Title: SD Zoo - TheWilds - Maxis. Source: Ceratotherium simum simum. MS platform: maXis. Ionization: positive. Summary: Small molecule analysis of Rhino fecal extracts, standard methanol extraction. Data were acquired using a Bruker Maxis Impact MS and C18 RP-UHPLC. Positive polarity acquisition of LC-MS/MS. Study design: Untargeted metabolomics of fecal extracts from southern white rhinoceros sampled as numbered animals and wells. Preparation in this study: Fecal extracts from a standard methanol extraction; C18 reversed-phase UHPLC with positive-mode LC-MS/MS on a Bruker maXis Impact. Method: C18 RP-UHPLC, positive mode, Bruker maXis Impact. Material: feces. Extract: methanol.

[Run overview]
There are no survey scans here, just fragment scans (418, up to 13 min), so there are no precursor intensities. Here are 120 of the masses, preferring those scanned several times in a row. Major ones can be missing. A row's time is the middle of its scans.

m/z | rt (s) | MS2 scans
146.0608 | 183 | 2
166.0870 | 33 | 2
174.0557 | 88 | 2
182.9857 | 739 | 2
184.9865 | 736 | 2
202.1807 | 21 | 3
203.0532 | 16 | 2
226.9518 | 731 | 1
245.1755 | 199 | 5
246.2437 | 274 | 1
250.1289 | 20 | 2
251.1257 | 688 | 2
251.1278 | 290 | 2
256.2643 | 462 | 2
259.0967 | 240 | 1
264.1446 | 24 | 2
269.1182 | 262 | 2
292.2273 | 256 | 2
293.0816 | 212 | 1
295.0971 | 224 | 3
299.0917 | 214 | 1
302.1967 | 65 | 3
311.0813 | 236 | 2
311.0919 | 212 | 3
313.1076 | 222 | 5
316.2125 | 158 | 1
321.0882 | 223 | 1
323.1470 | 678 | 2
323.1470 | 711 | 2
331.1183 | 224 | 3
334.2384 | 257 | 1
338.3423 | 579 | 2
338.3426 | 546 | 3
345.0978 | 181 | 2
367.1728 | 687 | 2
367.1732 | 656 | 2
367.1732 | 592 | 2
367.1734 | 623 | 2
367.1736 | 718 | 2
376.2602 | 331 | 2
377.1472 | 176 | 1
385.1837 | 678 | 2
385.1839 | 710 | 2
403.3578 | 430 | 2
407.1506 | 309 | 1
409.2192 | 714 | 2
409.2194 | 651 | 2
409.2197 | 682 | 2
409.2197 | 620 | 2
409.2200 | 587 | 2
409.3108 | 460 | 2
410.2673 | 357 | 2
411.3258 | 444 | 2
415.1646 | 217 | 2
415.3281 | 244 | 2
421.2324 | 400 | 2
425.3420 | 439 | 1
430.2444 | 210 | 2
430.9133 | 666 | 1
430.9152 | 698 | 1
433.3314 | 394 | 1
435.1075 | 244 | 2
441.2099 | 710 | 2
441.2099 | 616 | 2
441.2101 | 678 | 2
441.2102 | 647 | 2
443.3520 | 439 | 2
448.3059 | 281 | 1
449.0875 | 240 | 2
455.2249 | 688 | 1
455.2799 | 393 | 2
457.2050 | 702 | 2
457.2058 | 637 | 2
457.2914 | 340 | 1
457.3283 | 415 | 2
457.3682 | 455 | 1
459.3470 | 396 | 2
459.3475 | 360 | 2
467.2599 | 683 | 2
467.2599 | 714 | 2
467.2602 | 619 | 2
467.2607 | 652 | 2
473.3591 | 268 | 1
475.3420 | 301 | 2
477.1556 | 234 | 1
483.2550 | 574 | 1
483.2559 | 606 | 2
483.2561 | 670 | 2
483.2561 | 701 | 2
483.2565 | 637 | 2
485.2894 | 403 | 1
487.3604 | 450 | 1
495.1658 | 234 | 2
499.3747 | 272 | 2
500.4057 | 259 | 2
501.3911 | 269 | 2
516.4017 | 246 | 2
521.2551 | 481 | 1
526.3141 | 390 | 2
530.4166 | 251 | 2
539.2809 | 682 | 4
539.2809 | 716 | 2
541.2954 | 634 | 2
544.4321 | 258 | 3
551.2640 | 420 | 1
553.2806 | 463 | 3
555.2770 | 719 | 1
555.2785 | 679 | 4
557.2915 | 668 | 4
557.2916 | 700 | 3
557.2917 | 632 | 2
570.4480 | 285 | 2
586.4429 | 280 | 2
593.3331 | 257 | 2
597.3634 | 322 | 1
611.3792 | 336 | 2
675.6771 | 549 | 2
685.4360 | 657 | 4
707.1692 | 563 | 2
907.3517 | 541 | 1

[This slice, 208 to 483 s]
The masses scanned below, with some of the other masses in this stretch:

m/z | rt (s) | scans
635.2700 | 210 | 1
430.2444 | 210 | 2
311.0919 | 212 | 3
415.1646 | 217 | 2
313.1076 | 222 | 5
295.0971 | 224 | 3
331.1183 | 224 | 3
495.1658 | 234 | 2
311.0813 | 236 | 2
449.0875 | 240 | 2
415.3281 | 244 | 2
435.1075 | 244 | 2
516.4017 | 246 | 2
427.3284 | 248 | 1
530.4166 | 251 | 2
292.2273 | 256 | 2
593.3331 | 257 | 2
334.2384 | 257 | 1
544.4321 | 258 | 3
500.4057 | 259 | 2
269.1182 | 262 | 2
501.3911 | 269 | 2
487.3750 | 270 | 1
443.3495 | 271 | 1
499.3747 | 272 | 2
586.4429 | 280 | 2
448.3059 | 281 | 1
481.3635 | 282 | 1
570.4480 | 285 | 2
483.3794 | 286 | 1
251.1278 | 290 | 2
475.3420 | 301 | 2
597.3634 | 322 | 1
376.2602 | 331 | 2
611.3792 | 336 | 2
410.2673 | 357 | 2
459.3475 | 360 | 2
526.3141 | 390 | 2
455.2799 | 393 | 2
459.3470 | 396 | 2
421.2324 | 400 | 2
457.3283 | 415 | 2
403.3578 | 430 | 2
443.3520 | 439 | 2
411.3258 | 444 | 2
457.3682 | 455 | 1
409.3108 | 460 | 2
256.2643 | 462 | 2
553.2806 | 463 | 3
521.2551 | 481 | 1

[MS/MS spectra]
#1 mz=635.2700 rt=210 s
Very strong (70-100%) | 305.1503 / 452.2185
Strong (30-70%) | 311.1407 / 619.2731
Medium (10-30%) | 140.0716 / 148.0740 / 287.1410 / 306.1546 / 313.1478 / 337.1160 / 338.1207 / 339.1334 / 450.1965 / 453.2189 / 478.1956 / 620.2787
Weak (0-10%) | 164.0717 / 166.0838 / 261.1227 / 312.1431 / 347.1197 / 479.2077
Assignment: C33H39N4O9+; most likely C33H38N4O9 as [M+H]+. No structure assigned.
Annotated peaks: 140.0716 C7H10NO2+; 164.0717 C9H10NO2+; 166.0838 C4H12N3O4+; 287.1410 C16H19N2O3+; 311.1407 C18H19N2O3+; 450.1965 C26H28NO6+; 478.1956 C26H28N3O6+

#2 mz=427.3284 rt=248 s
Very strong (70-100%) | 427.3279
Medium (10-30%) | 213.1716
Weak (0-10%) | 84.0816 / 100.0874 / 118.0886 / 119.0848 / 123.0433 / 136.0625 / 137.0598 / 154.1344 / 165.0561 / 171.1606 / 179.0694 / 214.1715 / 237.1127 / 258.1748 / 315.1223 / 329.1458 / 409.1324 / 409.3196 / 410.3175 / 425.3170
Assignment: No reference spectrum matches. Formula candidates: C22H43N4O4+ 0.40. Mass differences fit H2O to 409.3196. By mass alone: 118.0886 C5H12NO2+, 84.0816 C5H10N+.

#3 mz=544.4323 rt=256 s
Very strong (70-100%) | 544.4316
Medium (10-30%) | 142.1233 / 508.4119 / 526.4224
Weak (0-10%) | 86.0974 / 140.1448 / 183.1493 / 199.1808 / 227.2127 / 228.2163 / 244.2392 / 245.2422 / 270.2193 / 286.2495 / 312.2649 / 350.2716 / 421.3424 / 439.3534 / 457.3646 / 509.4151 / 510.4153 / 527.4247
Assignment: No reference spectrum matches. Formula: undetermined. Mass differences fit H2O to 526.4224, 2 H2O to 508.4119. By mass alone: 140.1448 C9H18N+, 86.0974 C5H12N+.

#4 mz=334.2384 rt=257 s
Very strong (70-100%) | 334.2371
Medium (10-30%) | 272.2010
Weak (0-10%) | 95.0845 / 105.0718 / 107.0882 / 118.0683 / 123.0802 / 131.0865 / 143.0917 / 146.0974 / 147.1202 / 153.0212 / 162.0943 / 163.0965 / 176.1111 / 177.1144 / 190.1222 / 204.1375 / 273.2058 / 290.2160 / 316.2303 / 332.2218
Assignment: C20H32NO3+; most likely C20H31NO3 as [M+H]+. No structure assigned.
Annotated peaks: 95.0845 C7H11+; 105.0718 C8H9+; 123.0802 C8H11O+; 131.0865 C10H11+; 146.0974 C10H12N+; 190.1222 C12H16NO+; 204.1375 C13H18NO+; 272.2010 C18H26NO+ (loss of C2H6O2); 290.2160 C18H28NO2+ (loss of C2H4O); 316.2303 C20H30NO2+ (loss of H2O); 334.2371 C20H32NO3+ (precursor)

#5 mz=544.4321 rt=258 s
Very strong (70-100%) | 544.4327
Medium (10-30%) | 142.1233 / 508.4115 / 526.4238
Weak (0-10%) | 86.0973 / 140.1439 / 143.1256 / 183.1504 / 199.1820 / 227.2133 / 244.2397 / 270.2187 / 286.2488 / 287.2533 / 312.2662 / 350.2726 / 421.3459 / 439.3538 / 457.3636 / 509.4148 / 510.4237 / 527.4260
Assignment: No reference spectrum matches. Formula: undetermined. Mass differences fit H2O to 526.4238, 2 H2O to 508.4115. By mass alone: 140.1439 C9H18N+, 86.0973 C5H12N+.

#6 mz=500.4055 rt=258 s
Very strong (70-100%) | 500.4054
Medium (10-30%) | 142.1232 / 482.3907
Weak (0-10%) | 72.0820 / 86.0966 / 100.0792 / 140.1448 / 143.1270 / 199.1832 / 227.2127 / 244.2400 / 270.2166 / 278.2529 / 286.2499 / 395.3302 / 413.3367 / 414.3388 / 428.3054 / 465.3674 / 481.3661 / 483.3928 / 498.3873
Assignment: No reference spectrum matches. Formula: undetermined. By mass alone: 140.1448 C9H18N+, 86.0966 C5H12N+, 72.0820 C4H10N+.

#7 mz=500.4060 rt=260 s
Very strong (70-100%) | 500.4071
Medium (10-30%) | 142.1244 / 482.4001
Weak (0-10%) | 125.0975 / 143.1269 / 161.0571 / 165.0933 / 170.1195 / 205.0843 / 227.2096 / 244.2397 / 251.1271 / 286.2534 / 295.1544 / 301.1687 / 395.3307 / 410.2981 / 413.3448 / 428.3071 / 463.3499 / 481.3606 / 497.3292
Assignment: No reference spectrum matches. Formula candidates: C27H54N3O5+ 0.10. Mass differences fit H2O to 482.4001.

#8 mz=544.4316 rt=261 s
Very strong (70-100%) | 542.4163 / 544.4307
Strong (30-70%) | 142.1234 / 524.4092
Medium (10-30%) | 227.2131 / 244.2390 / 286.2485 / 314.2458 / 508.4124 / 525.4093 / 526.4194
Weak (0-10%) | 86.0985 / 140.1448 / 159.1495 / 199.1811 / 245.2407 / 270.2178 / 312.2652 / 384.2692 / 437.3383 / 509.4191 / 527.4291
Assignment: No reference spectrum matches. Formula: undetermined. Mass differences fit H2O to 526.4194, 2 H2O to 508.4124.

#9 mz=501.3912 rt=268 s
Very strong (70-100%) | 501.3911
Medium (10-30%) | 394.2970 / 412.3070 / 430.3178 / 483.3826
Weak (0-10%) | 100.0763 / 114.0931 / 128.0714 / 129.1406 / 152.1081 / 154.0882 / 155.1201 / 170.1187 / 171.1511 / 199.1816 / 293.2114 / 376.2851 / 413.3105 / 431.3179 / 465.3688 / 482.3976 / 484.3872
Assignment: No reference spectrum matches. Formula candidates: C28H49N6O2+ 0.21. Mass differences fit H2O to 483.3826, 2 H2O to 465.3688. By mass alone: 129.1406 C7H17N2+.

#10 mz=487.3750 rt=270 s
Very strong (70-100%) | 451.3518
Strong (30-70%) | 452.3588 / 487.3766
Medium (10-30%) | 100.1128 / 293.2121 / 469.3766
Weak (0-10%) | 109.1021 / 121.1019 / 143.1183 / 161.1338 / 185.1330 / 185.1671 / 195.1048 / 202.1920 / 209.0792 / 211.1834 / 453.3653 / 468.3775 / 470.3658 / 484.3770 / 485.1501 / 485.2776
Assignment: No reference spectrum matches. Formula candidates: C26H51N2O6+ 0.15. Mass differences fit 2 H2O to 451.3518. By mass alone: 100.1128 C6H14N+.

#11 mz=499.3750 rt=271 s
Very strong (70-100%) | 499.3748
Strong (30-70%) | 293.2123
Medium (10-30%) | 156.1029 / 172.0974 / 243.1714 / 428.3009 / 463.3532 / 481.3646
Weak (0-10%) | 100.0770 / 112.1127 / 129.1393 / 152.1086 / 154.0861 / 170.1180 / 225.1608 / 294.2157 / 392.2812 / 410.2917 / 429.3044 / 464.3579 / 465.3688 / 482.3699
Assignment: Best ion formula, uncertain: C27H51N2O6+.
Annotated peaks: 100.0770 C5H10NO+; 112.1127 C7H14N+; 129.1393 C7H17N2+; 152.1086 C9H14NO+; 154.0861 C8H12NO2+; 156.1029 C8H14NO2+; 170.1180 C9H16NO2+; 172.0974 C8H14NO3+; 225.1608 C12H21N2O2+; 243.1714 C12H23N2O3+; 293.2123 C18H29O3+; 410.2917 C23H40NO5+ (loss of C4H11NO); 428.3009 C23H42NO6+ (loss of C4H9N); 463.3532 C27H47N2O4+ (loss of 2 H2O); 481.3646 C27H49N2O5+ (loss of H2O); 499.3748 C27H51N2O6+ (precursor)

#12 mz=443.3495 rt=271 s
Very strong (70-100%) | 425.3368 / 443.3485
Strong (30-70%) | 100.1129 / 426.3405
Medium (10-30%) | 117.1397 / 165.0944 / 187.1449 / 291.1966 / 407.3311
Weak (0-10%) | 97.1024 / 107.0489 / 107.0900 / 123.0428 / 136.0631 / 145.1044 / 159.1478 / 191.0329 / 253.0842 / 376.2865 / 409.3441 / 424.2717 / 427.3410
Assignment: Best ion formula, uncertain: C29H47O3+. The call may need more than this one scan.

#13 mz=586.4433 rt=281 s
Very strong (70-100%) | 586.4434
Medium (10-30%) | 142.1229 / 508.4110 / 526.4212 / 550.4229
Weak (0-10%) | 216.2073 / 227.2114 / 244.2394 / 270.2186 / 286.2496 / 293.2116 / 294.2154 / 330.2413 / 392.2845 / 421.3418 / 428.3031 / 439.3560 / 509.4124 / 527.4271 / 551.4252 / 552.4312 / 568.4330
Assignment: Best ion formula, uncertain: C31H60N3O7+.
Annotated peaks: 142.1229 C8H16NO+; 216.2073 C11H26N3O+; 227.2114 C13H27N2O+; 244.2394 C13H30N3O+; 270.2186 C14H28N3O2+; 286.2496 C15H32N3O2+; 330.2413 C16H32N3O4+; 428.3031 C23H42NO6+; 508.4110 C29H54N3O4+ (loss of C2H6O3); 526.4212 C29H56N3O5+ (loss of C2H4O2); 550.4229 C31H56N3O5+ (loss of 2 H2O); 568.4330 C31H58N3O6+ (loss of H2O); 586.4434 C31H60N3O7+ (precursor)

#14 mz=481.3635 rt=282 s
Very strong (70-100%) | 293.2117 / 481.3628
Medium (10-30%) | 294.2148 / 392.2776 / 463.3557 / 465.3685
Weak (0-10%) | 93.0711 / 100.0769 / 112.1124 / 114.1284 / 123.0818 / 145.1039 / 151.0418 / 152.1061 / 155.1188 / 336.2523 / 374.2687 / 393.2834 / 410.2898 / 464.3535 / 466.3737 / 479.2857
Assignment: Best ion formula, uncertain: C27H49N2O5+.
Annotated peaks: 93.0711 C7H9+; 100.0769 C5H10NO+; 112.1124 C7H14N+; 114.1284 C7H16N+; 123.0818 C8H11O+; 152.1061 C9H14NO+; 155.1188 C8H15N2O+; 336.2523 C20H34NO3+; 392.2776 C23H38NO4+ (loss of C4H11NO); 410.2898 C23H40NO5+ (loss of C4H9N); 463.3557 C27H47N2O4+ (loss of H2O); 481.3628 C27H49N2O5+ (precursor)

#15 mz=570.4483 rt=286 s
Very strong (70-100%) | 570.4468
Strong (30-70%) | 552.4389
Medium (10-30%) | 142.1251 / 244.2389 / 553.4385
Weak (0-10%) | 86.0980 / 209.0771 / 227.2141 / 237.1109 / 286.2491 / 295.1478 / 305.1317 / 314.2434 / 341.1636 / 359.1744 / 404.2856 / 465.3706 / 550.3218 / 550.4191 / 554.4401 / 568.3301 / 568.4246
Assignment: Best ion formula, uncertain: C31H60N3O6+.
Annotated peaks: 86.0980 C5H12N+; 142.1251 C8H16NO+; 209.0771 C6H13N2O6+; 227.2141 C13H27N2O+; 244.2389 C13H30N3O+; 286.2491 C15H32N3O2+; 314.2434 C16H32N3O3+; 465.3706 C27H49N2O4+; 552.4389 C31H58N3O5+ (loss of H2O); 570.4468 C31H60N3O6+ (precursor)

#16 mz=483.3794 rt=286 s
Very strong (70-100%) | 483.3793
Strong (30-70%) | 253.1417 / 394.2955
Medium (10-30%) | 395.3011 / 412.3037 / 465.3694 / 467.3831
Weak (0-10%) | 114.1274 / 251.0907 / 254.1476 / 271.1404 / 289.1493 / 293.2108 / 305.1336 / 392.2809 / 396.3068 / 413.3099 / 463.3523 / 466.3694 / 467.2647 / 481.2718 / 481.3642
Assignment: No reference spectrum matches. Formula candidates: C27H51N2O5+ 0.77. If right, neutral C27H50N2O5, [M+H]+. Under C27H51N2O5+: assigned product ions: 465.3694 C27H49N2O4+, 412.3037 C23H42NO5+, 394.2955 C23H40NO4+, 253.1417 C14H21O4+, 251.0907 C13H15O5+, 114.1274 C7H16N+. Mass differences fit H2O to 465.3694.

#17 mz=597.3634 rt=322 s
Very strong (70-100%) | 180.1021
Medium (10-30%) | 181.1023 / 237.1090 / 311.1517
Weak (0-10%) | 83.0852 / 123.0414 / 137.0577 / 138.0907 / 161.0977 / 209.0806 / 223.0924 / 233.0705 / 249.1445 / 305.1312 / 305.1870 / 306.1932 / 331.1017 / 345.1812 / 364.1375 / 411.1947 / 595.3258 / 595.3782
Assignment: Tentatively Stercobilinogen, CCC1C(=O)NC(Cc2[nH]c(Cc3[nH]c(CC4NC(=O)C(C)C4CC)c(C)c3CCC(=O)O)c(CCC(=O)O)c2C)C1C (C33H48N4O6, [M+H]+).
Annotated peaks: 83.0852 C6H11+; 137.0577 C3H9N2O4+; 161.0977 C11H13O+; 180.1021 C10H14NO2+; 181.1023 C14H13+; 209.0806 C11H13O4+; 223.0924 C7H15N2O6+; 249.1445 C10H21N2O5+; 306.1932 C14H28NO6+; 331.1017 C15H15N4O5+; 411.1947 C23H27N2O5+

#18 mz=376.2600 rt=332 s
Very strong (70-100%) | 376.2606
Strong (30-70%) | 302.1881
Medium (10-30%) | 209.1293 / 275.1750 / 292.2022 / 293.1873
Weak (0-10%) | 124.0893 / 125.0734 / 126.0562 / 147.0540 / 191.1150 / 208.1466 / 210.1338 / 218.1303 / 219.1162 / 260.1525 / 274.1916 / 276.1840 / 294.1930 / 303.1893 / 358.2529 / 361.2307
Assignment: [M+H]+ of C21H33N3O3, probably CC(C)(C)C(=O)Nc1cc(NC(=O)C(C)(C)C)cc(NC(=O)C(C)(C)C)c1. Class: Benzene and substituted derivatives.
Chance of each structure for C21H33N3O3 [M+H]+: CC(C)(C)C(=O)Nc1cc(NC(=O)C(C)(C)C)cc(NC(=O)C(C)(C)C)c1, p=70%; not listed, p=30%
Annotated peaks: 125.0734 C6H9N2O+; 126.0562 C6H8NO2+; 208.1466 C11H18N3O+; 209.1293 C11H17N2O2+; 218.1303 C12H16N3O+; 219.1162 C12H15N2O2+; 275.1750 C16H23N2O2+ (*c1cc(NC(=O)C(C)(C)C)cc(NC(=O)C(C)(C)C)c1); 292.2022 C16H26N3O2+ (*Nc1cc(NC(=O)C(C)(C)C)cc(NC(=O)C(C)(C)C)c1); 293.1873 C16H25N2O3+ (loss of C5H9N); 302.1881 C17H24N3O2+ (loss of C4H10O); 358.2529 C21H32N3O2+ (loss of H2O); 376.2606 C21H34N3O3+ (precursor)

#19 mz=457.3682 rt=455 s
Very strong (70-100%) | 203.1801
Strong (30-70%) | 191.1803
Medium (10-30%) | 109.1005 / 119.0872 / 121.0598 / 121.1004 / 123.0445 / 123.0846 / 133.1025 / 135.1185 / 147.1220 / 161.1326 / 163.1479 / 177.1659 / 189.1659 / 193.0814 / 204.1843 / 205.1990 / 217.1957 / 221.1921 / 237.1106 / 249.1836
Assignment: [M+H]+ of C30H48O3; a weak lead is Oleanolic acid, CC1(C)CCC2(C(=O)O)CCC3(C)C(=CCC4C5(C)CCC(O)C(C)(C)C5CCC43C)C2C1 or something close to it.
Chance of each structure for C30H48O3 [M+H]+: Oleanolic acid, CC1(C)CCC2(C(=O)O)CCC3(C)C(=CCC4C5(C)CCC(O)C(C)(C)C5CCC43C)C2C1, p=20%; Ursolic acid, CC1CCC2(C(=O)O)CCC3(C)C(=CCC4C5(C)CCC(O)C(C)(C)C5CCC43C)C2C1C, p=12%; Katonic acid, CC1(C(=O)O)CCC2(C)CCC3(C)C(=CCC4C5(C)CCC(O)C(C)(C)C5CCC43C)C2C1, p=7%; Ursolic acid (Malol), CC1CC(C(=O)O)C2CCC3(C)C(=CCC4C5(C)CCC(O)C(C)(C)C5CCC43C)C2C1C, p=5%; Oleanolic Acid (Caryophyllin), CC1(C)CC(C(=O)O)C2CCC3(C)C(=CCC4C5(C)CCC(O)C(C)(C)C5CCC43C)C2C1, p=5%; not listed, p=51%
Annotated peaks: 109.1005 C8H13+; 119.0872 C9H11+; 121.1004 C9H13+; 133.1025 C10H13+; 135.1185 C10H15+; 161.1326 C12H17+; 163.1479 C12H19+; 177.1659 C13H21+; 189.1659 C14H21+; 191.1803 C14H23+; 203.1801 C15H23+; 217.1957 C16H25+; 221.1921 C15H25O+; 249.1836 C16H25O2+

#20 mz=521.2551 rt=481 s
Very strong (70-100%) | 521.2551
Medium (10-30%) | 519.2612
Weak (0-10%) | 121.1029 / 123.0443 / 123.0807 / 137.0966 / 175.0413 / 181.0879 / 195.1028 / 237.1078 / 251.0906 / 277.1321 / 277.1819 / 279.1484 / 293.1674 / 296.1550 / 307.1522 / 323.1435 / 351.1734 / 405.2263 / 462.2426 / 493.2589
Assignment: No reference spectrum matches. Formula: undetermined. Mass differences fit CO to 493.2589. By mass alone: 121.1029 C9H13+.

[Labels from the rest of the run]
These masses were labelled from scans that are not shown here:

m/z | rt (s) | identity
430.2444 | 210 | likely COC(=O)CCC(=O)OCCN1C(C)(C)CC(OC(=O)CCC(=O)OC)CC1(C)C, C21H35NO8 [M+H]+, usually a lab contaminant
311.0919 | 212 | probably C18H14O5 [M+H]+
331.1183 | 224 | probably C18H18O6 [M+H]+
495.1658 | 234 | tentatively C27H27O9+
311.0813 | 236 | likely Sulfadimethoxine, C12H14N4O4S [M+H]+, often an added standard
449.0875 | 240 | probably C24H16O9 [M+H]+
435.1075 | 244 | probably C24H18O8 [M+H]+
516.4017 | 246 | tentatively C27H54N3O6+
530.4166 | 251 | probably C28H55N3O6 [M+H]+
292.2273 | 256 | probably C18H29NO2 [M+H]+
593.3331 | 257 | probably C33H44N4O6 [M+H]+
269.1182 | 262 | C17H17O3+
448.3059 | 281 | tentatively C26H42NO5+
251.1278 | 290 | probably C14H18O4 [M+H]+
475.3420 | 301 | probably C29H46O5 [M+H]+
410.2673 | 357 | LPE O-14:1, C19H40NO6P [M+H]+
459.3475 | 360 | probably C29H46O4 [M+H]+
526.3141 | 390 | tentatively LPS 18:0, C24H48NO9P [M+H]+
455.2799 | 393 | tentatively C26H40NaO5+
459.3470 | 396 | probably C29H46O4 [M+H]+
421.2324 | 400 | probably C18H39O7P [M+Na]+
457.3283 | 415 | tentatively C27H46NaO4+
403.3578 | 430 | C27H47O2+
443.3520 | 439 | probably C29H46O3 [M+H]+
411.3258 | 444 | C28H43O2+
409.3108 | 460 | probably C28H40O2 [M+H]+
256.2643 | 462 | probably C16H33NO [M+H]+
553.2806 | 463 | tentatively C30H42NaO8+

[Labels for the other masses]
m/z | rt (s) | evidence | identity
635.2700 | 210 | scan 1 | probably C33H38N4O9 [M+H]+
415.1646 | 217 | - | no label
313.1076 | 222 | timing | probably [M+H-H2O]+ of the molecule that gives 331.1183 (C18H18O6)
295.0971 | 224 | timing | probably [M+H-2H2O]+ of the molecule that gives 331.1183 (C18H18O6)
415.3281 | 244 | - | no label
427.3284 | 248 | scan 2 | no label
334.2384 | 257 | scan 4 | probably C20H31NO3 [M+H]+
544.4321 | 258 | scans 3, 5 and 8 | no label
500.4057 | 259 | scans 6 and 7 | no label
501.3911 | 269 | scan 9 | no label
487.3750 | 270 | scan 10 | no label
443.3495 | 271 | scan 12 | tentatively C29H47O3+
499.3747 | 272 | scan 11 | tentatively C27H51N2O6+
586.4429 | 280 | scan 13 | tentatively C31H60N3O7+
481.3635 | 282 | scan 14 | tentatively C27H49N2O5+
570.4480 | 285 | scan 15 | tentatively C31H60N3O6+
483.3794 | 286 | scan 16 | no label
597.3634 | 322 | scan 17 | tentatively Stercobilinogen, C33H48N4O6 [M+H]+
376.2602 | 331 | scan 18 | likely CC(C)(C)C(=O)Nc1cc(NC(=O)C(C)(C)C)cc(NC(=O)C(C)(C)C)c1, C21H33N3O3 [M+H]+, usually a lab contaminant
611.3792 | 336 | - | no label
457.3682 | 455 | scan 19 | tentatively Oleanolic acid or an isomer, C30H48O3 [M+H]+
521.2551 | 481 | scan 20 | no label

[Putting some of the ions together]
- At 224 s, 3 masses probably come from one molecule, C18H18O6: 331.1183 [M+H]+, 313.1076 [M+H-H2O]+ and 295.0971 [M+H-2H2O]+.